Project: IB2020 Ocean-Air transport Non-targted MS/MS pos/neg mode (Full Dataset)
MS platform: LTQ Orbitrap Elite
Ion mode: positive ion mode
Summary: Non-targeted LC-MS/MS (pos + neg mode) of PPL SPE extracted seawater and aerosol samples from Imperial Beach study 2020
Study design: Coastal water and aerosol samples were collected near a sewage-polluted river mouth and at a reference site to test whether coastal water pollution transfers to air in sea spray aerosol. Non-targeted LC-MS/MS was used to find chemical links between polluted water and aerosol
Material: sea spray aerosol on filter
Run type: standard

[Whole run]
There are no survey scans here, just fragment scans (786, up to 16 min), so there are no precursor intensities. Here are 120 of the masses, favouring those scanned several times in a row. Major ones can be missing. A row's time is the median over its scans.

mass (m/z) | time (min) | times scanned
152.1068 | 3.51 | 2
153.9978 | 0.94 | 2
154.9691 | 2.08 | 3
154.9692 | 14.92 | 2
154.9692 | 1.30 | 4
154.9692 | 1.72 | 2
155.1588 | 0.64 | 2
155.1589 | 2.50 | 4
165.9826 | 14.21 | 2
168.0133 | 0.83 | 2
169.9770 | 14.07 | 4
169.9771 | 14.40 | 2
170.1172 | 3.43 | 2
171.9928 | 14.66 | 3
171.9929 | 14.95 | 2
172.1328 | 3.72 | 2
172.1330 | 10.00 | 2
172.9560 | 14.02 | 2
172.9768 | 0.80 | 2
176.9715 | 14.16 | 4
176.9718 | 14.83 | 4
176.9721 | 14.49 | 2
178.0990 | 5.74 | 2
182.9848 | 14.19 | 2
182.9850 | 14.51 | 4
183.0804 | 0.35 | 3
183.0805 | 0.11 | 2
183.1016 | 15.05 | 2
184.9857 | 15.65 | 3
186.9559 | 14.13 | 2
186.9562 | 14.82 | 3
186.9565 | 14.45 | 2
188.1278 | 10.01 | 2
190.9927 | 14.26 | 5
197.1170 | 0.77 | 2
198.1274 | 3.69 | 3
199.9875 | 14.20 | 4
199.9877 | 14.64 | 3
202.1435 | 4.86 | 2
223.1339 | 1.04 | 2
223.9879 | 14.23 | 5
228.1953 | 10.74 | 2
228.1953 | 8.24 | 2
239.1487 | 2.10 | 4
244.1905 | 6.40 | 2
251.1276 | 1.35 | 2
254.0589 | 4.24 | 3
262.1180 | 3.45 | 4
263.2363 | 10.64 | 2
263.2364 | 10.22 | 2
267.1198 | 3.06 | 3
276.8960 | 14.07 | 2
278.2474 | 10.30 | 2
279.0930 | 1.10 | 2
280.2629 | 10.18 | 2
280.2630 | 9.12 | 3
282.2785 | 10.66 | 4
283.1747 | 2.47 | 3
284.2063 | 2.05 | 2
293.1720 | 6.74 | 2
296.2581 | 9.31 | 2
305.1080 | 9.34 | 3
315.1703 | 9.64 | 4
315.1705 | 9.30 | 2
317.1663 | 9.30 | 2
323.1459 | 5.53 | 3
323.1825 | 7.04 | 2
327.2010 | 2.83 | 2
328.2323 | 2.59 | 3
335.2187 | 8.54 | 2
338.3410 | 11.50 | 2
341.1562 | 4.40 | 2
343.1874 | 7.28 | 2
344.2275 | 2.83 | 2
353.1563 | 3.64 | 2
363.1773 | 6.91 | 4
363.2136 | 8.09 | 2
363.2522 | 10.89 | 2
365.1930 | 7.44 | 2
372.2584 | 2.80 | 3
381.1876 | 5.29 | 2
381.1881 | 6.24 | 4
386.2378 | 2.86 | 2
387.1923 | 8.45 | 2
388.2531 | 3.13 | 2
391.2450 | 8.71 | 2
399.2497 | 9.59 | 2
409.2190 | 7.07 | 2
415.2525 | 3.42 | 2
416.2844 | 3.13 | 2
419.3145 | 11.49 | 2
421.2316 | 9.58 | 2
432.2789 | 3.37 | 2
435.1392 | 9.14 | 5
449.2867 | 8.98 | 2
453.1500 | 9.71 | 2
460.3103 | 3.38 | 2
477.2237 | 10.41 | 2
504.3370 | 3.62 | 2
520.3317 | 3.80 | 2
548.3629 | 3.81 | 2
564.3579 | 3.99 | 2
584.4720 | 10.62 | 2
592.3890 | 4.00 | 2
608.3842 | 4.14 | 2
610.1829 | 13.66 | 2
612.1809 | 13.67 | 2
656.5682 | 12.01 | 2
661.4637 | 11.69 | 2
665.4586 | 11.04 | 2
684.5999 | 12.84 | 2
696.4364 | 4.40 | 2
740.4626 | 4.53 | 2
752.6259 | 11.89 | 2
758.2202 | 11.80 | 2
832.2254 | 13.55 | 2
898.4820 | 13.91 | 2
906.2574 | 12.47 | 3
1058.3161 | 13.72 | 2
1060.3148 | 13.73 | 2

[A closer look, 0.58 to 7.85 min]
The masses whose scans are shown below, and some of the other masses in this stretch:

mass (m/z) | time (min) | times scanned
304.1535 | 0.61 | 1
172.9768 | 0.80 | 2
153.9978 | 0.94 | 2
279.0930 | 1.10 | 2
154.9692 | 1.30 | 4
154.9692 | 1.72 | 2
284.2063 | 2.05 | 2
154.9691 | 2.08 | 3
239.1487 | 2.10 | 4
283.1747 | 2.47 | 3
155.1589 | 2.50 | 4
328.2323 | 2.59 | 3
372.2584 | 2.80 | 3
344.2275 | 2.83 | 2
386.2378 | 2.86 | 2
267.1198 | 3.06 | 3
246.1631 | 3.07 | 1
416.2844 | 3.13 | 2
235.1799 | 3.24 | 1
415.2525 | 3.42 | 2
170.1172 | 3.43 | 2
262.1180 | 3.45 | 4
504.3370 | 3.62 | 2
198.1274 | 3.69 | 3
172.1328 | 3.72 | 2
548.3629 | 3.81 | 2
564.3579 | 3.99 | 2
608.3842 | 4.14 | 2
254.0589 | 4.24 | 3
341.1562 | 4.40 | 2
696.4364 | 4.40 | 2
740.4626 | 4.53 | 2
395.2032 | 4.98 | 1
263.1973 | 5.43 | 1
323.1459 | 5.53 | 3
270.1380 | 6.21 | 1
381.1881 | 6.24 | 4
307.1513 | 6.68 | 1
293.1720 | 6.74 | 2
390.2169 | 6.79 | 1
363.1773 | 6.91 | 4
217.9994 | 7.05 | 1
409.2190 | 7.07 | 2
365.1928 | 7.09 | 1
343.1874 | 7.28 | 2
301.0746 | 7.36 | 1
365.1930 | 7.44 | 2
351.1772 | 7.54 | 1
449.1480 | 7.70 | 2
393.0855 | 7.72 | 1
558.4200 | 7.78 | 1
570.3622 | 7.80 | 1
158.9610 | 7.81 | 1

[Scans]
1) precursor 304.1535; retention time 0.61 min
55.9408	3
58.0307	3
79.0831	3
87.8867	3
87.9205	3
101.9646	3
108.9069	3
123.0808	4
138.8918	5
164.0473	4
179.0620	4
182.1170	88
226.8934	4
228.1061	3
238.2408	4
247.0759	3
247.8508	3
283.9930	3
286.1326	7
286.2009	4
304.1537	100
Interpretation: Tentatively Cocaine, COC(=O)C1C(OC(=O)c2ccccc2)CC2CCC1N2C or a related isomer (C17H21NO4, [M+H]+).
Peaks:
- m/z 123.0808 C8H11O+ (loss of C9H11NO3)
- m/z 182.1170 C10H16NO2+ (loss of C7H6O2)
- m/z 304.1537 C17H22NO4+ precursor
Structure candidates for C17H21NO4 [M+H]+, most likely first:
- Cocaine, COC(=O)C1C(OC(=O)c2ccccc2)CC2CCC1N2C, p=39%
- CCOC(=O)C1C2CCC(CC1OC(=O)c1ccccc1)N2, p=3%
- something else, p=58%

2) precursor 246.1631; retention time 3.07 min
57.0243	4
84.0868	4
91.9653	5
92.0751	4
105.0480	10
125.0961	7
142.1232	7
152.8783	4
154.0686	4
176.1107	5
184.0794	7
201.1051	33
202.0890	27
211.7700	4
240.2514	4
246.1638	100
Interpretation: Mass differences fit C2H7N to 201.1051. Fragments with one fitting formula: 125.0961 C8H13O+.

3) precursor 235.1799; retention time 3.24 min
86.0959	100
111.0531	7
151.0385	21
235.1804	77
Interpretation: C14H23N2O+; most likely C14H22N2O as [M+H]+. No structure assigned. Class: Carboxylic acids and derivatives.
Peaks:
- m/z 86.0959 C5H12N+ (loss of C9H11NO)
- m/z 235.1804 C14H23N2O+ precursor

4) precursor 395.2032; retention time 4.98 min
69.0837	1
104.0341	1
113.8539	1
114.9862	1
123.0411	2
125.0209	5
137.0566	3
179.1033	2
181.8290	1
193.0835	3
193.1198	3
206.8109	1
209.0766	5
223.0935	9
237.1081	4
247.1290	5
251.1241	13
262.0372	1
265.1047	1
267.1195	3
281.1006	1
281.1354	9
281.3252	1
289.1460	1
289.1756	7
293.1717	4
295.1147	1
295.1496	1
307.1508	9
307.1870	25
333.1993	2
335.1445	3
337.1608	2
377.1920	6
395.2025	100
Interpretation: C19H32NaO7+; most likely C19H32O7 as [M+Na]+. No structure assigned.
Peaks:
- m/z 123.0411 C5H8NaO2+
- m/z 125.0209 C4H6NaO3+
- m/z 137.0566 C6H10NaO2+
- m/z 179.1033 C9H16NaO2+
- m/z 193.0835 C9H14NaO3+
- m/z 193.1198 C10H18NaO2+
- m/z 223.0935 C10H16NaO4+ (loss of C9H16O3)
- m/z 237.1081 C11H18NaO4+ (loss of C8H14O3)
- m/z 247.1290 C13H20NaO3+ (loss of C6H12O4)
- m/z 251.1241 C12H20NaO4+ (loss of C7H12O3)
- m/z 265.1047 C12H18NaO5+ (loss of C7H14O2)
- m/z 267.1195 C12H20NaO5+ (loss of C7H12O2)
- m/z 281.1354 C13H22NaO5+ (loss of C6H10O2)
- m/z 289.1756 C16H26NaO3+ (loss of C3H6O4)
- m/z 293.1717 C15H26NaO4+ (loss of C4H6O3)
- m/z 295.1147 C13H20NaO6+ (loss of C6H12O)
- m/z 295.1496 C14H24NaO5+ (loss of C5H8O2)
- m/z 307.1508 C15H24NaO5+ (loss of C4H8O2)
- m/z 307.1870 C16H28NaO4+ (loss of C3H4O3)
- m/z 335.1445 C16H24NaO6+ (loss of C3H8O)
- m/z 337.1608 C16H26NaO6+ (loss of C3H6O)
- m/z 377.1920 C19H30NaO6+ (loss of H2O)
- m/z 395.2025 C19H32NaO7+ precursor

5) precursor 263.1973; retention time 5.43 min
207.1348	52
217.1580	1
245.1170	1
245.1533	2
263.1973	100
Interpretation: Mass differences fit C4H8 to 207.1348. Formula candidates: C15H26F3+ 0.70.

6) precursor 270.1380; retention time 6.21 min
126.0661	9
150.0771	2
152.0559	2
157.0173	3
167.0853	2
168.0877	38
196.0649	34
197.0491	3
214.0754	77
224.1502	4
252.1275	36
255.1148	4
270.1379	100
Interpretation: C11H20N5OS+; most likely C11H19N5OS as [M+H]+. No structure assigned. Class: Triazines.
Peaks:
- m/z 126.0661 C5H8N3O+ (loss of C6H12N2S)
- m/z 157.0173 C4H5N4OS+ (loss of C7H15N)
- m/z 168.0877 C6H10N5O+ (loss of C5H10S)
- m/z 196.0649 C7H10N5S+ (loss of C4H10O)
- m/z 214.0754 C7H12N5OS+ (loss of C4H8)
- m/z 224.1502 C10H18N5O+ (loss of CH2S)
- m/z 252.1275 C11H18N5S+ (loss of H2O)
- m/z 270.1379 C11H20N5OS+ precursor
Structure candidates for C11H19N5OS [M+H]+, most likely first:
- CS(=O)c1nc(NC2CC2)nc(NC(C)(C)C)n1, p=49%
- something else, p=51%

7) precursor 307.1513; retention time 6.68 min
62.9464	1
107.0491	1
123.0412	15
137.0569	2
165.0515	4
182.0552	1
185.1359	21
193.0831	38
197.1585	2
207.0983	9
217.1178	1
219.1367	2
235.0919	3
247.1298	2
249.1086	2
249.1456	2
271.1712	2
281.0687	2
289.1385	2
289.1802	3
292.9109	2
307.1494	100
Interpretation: C15H24NaO5+; most likely C15H24O5 as [M+Na]+. No structure assigned.
Peaks:
- m/z 123.0412 C5H8NaO2+ (loss of C10H16O3)
- m/z 137.0569 C6H10NaO2+ (loss of C9H14O3)
- m/z 165.0515 C7H10NaO3+ (loss of C8H14O2)
- m/z 193.0831 C9H14NaO3+ (loss of C6H10O2)
- m/z 207.0983 C10H16NaO3+ (loss of C5H8O2)
- m/z 219.1367 C14H19O2+
- m/z 247.1298 C13H20NaO3+ (loss of C2H4O2)
- m/z 249.1086 C12H18NaO4+ (loss of C3H6O)
- m/z 249.1456 C13H22NaO3+ (loss of C2H2O2)
- m/z 307.1494 C15H24NaO5+ precursor

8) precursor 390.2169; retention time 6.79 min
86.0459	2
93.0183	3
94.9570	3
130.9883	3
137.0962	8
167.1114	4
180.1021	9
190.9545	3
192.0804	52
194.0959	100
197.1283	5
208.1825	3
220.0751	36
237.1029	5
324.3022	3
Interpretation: C24H28N3O2+; most likely C24H27N3O2 as [M+H]+. No structure assigned.
Peaks:
- m/z 137.0962 C9H13O+
- m/z 180.1021 C10H14NO2+
- m/z 192.0804 C14H10N+ (loss of C10H18N2O2)
- m/z 194.0959 C14H12N+ (loss of C10H16N2O2)
- m/z 197.1283 C10H17N2O2+ (loss of C14H11N)
- m/z 220.0751 C15H10NO+ (loss of C9H18N2O)

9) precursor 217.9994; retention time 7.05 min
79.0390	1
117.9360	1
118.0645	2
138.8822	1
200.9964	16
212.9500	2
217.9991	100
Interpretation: No confident match or formula.

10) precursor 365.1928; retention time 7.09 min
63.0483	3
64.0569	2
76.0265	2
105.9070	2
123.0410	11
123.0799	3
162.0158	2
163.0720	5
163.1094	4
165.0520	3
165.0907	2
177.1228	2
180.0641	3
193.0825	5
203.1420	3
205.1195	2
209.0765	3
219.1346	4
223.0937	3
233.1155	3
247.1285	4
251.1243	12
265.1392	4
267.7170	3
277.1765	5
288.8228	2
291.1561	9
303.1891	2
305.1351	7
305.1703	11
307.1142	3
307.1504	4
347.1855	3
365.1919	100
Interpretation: C18H30NaO6+; most likely C18H30O6 as [M+Na]+. No structure assigned.
Peaks:
- m/z 123.0410 C5H8NaO2+
- m/z 123.0799 C8H11O+
- m/z 163.0720 C8H12NaO2+
- m/z 163.1094 C9H16NaO+
- m/z 165.0520 C7H10NaO3+
- m/z 165.0907 C10H13O2+
- m/z 193.0825 C9H14NaO3+ (loss of C9H16O3)
- m/z 203.1420 C14H19O+
- m/z 205.1195 C11H18NaO2+ (loss of C7H12O4)
- m/z 219.1346 C12H20NaO2+ (loss of C6H10O4)
- m/z 223.0937 C10H16NaO4+ (loss of C8H14O2)
- m/z 251.1243 C12H20NaO4+ (loss of C6H10O2)
- m/z 265.1392 C13H22NaO4+ (loss of C5H8O2)
- m/z 277.1765 C15H26NaO3+ (loss of C3H4O3)
- m/z 291.1561 C15H24NaO4+ (loss of C3H6O2)
- m/z 305.1351 C15H22NaO5+ (loss of C3H8O)
- m/z 305.1703 C16H26NaO4+ (loss of C2H4O2)
- m/z 307.1142 C14H20NaO6+ (loss of C4H10)
- m/z 307.1504 C15H24NaO5+ (loss of C3H6O)
- m/z 365.1919 C18H30NaO6+ precursor

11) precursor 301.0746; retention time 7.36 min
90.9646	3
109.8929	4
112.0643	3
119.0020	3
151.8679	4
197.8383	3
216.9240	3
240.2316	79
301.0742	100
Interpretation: Best ion formula, uncertain: C14H13N4O2S+.

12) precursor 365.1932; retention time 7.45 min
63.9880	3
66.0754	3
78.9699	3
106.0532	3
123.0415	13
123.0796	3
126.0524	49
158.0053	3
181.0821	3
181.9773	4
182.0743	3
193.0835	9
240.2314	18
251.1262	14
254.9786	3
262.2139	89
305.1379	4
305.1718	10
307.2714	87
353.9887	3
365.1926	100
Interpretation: Best ion formula, uncertain: C18H30NaO6+. A better scan would help confirm this.

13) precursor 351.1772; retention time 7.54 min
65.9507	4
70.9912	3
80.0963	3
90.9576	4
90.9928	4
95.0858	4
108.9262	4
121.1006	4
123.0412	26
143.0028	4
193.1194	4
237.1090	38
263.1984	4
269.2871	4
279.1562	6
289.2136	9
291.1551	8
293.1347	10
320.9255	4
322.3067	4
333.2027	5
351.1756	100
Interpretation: Best ion formula, uncertain: C17H28NaO6+.
Peaks:
- m/z 95.0858 C7H11+
- m/z 121.1006 C9H13+
- m/z 123.0412 C5H8NaO2+
- m/z 193.1194 C10H18NaO2+ (loss of C7H10O4)
- m/z 237.1090 C11H18NaO4+ (loss of C6H10O2)
- m/z 279.1562 C14H24NaO4+ (loss of C3H4O2)
- m/z 291.1551 C15H24NaO4+ (loss of C2H4O2)
- m/z 293.1347 C14H22NaO5+ (loss of C3H6O)
- m/z 351.1756 C17H28NaO6+ precursor

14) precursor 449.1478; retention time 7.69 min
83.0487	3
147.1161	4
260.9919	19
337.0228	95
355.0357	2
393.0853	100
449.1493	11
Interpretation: Tentatively CC(C)(C)c1ccc(OP2(=O)OCC3(COP(=O)(O)OC3)CO2)c(C(C)(C)C)c1 (C19H30O8P2, [M+H]+).
Peaks:
- m/z 260.9919 C5H11O8P2+ (loss of C14H20)
- m/z 337.0228 C11H15O8P2+ (loss of C8H16)
- m/z 393.0853 C15H23O8P2+ (loss of C4H8)
- m/z 449.1493 C19H31O8P2+ precursor
Structure candidates for C19H30O8P2 [M+H]+, most likely first:
- CC(C)(C)c1ccc(OP2(=O)OCC3(COP(=O)(O)OC3)CO2)c(C(C)(C)C)c1, p=51%
- something else, p=49%

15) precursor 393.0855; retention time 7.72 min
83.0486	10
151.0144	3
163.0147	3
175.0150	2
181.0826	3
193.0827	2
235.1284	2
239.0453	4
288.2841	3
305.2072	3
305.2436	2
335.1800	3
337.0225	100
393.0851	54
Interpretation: Mass differences fit C4H8 to 337.0225. Fragments with one fitting formula: 83.0486 C5H7O+.

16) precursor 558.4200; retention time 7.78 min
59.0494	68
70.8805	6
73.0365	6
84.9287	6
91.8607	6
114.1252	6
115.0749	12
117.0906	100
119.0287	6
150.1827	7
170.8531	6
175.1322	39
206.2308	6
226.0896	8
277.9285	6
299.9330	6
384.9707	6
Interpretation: [M+NH4]+ of C27H56O10: PPG (9), CC(O)COC(C)COC(C)COC(C)COC(C)COC(C)COC(C)COC(C)COC(C)CO. Class: Organooxygen compounds. A better scan would help confirm this.
Peaks:
- m/z 59.0494 C3H7O+
- m/z 115.0749 C6H11O2+
- m/z 117.0906 C6H13O2+
- m/z 175.1322 C9H19O3+
Structure candidates for C27H56O10 [M+NH4]+, most likely first:
- PPG (9), CC(O)COC(C)COC(C)COC(C)COC(C)COC(C)COC(C)COC(C)COC(C)CO, p=91%
- something else, p=9%

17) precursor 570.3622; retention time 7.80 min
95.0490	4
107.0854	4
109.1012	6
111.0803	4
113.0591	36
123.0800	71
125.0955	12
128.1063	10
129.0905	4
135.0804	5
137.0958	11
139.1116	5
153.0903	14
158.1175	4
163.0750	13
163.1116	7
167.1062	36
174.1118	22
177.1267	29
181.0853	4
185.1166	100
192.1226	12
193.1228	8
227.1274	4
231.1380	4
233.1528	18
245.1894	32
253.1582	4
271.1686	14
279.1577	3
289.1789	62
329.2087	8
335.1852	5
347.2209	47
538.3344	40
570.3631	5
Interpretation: C30H52NO9+; most likely C30H51NO9 as [M+H]+. No structure assigned.
Peaks:
- m/z 95.0490 C6H7O+
- m/z 107.0854 C8H11+
- m/z 109.1012 C8H13+
- m/z 111.0803 C7H11O+
- m/z 113.0591 C6H9O2+
- m/z 123.0800 C8H11O+
- m/z 125.0955 C8H13O+
- m/z 128.1063 C7H14NO+
- m/z 135.0804 C9H11O+
- m/z 137.0958 C9H13O+
- m/z 139.1116 C9H15O+
- m/z 153.0903 C9H13O2+
- m/z 158.1175 C8H16NO2+
- m/z 163.0750 C10H11O2+
- m/z 163.1116 C11H15O+
- m/z 167.1062 C10H15O2+
- m/z 174.1118 C8H16NO3+
- m/z 177.1267 C12H17O+
- m/z 181.0853 C10H13O3+
- m/z 185.1166 C10H17O3+
- m/z 192.1226 C8H18NO4+
- m/z 233.1528 C15H21O2+
- m/z 245.1894 C17H25O+
- m/z 271.1686 C18H23O2+
- m/z 289.1789 C18H25O3+
- m/z 347.2209 C21H31O4+
- m/z 538.3344 C29H48NO8+ (loss of CH4O)
- m/z 570.3631 C30H52NO9+ precursor

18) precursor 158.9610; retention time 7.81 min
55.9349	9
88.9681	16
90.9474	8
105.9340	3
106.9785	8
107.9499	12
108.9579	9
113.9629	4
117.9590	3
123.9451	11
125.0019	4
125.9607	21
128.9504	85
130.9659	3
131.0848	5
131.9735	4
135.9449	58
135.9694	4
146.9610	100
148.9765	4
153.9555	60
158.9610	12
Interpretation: Likely inorganic or metal-containing ion.

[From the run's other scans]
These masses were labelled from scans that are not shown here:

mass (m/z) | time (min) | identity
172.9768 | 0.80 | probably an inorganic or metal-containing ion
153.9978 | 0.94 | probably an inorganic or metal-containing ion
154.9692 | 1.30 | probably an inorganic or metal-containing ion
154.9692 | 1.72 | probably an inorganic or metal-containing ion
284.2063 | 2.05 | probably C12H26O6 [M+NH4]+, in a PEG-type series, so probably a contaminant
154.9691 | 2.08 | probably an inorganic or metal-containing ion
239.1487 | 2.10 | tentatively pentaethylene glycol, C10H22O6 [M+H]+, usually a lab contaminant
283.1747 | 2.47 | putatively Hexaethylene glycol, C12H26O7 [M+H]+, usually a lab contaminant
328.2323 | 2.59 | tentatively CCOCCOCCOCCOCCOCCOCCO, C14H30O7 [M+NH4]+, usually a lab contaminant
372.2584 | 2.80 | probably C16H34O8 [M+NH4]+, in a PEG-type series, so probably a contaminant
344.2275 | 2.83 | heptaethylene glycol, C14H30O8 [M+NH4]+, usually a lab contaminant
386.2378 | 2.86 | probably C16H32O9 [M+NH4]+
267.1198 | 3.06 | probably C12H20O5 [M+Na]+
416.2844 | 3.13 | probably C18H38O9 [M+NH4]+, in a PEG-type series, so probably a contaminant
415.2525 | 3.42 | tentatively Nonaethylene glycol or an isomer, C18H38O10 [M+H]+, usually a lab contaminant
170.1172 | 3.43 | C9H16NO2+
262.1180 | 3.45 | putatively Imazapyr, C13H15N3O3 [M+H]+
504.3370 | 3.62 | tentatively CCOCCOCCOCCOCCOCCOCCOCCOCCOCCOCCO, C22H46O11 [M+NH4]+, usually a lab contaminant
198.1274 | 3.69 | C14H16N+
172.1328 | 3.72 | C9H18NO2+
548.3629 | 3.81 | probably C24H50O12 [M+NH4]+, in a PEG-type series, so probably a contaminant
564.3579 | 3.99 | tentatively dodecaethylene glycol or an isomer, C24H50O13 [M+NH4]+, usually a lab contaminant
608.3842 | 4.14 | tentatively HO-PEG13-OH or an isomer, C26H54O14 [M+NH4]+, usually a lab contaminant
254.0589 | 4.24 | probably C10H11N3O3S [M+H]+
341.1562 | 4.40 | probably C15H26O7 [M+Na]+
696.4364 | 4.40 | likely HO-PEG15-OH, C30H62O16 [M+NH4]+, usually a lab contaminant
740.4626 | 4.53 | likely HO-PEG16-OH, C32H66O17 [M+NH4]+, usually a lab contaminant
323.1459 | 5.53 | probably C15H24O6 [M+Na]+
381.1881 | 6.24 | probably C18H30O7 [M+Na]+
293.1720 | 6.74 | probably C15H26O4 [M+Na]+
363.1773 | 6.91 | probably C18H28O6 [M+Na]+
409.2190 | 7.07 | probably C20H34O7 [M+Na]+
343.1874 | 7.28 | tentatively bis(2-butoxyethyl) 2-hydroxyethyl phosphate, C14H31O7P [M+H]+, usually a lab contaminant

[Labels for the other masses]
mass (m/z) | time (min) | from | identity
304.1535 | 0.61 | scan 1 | tentatively Cocaine or an isomer, C17H21NO4 [M+H]+
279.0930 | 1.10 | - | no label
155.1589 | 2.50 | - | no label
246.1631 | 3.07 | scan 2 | no label
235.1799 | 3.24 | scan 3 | probably C14H22N2O [M+H]+
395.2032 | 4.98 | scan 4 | probably C19H32O7 [M+Na]+
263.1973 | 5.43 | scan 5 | no label
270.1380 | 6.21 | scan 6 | probably C11H19N5OS [M+H]+
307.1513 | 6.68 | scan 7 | probably C15H24O5 [M+Na]+
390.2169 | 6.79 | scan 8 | probably C24H27N3O2 [M+H]+
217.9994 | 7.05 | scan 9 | no label
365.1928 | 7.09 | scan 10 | probably C18H30O6 [M+Na]+
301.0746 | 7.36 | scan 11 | tentatively C14H13N4O2S+
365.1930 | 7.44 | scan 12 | tentatively C18H30NaO6+
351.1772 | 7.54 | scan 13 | tentatively C17H28NaO6+
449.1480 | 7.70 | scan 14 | tentatively CC(C)(C)c1ccc(OP2(=O)OCC3(COP(=O)(O)OC3)CO2)c(C(C)(C)C)c1, C19H30O8P2 [M+H]+, usually a lab contaminant
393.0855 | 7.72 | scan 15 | no label
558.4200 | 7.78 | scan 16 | likely PPG (9), C27H56O10 [M+NH4]+, usually a lab contaminant
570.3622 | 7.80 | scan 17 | probably C30H51NO9 [M+H]+
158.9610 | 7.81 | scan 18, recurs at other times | probably an inorganic or metal-containing ion (perhaps background, or a peak's tail)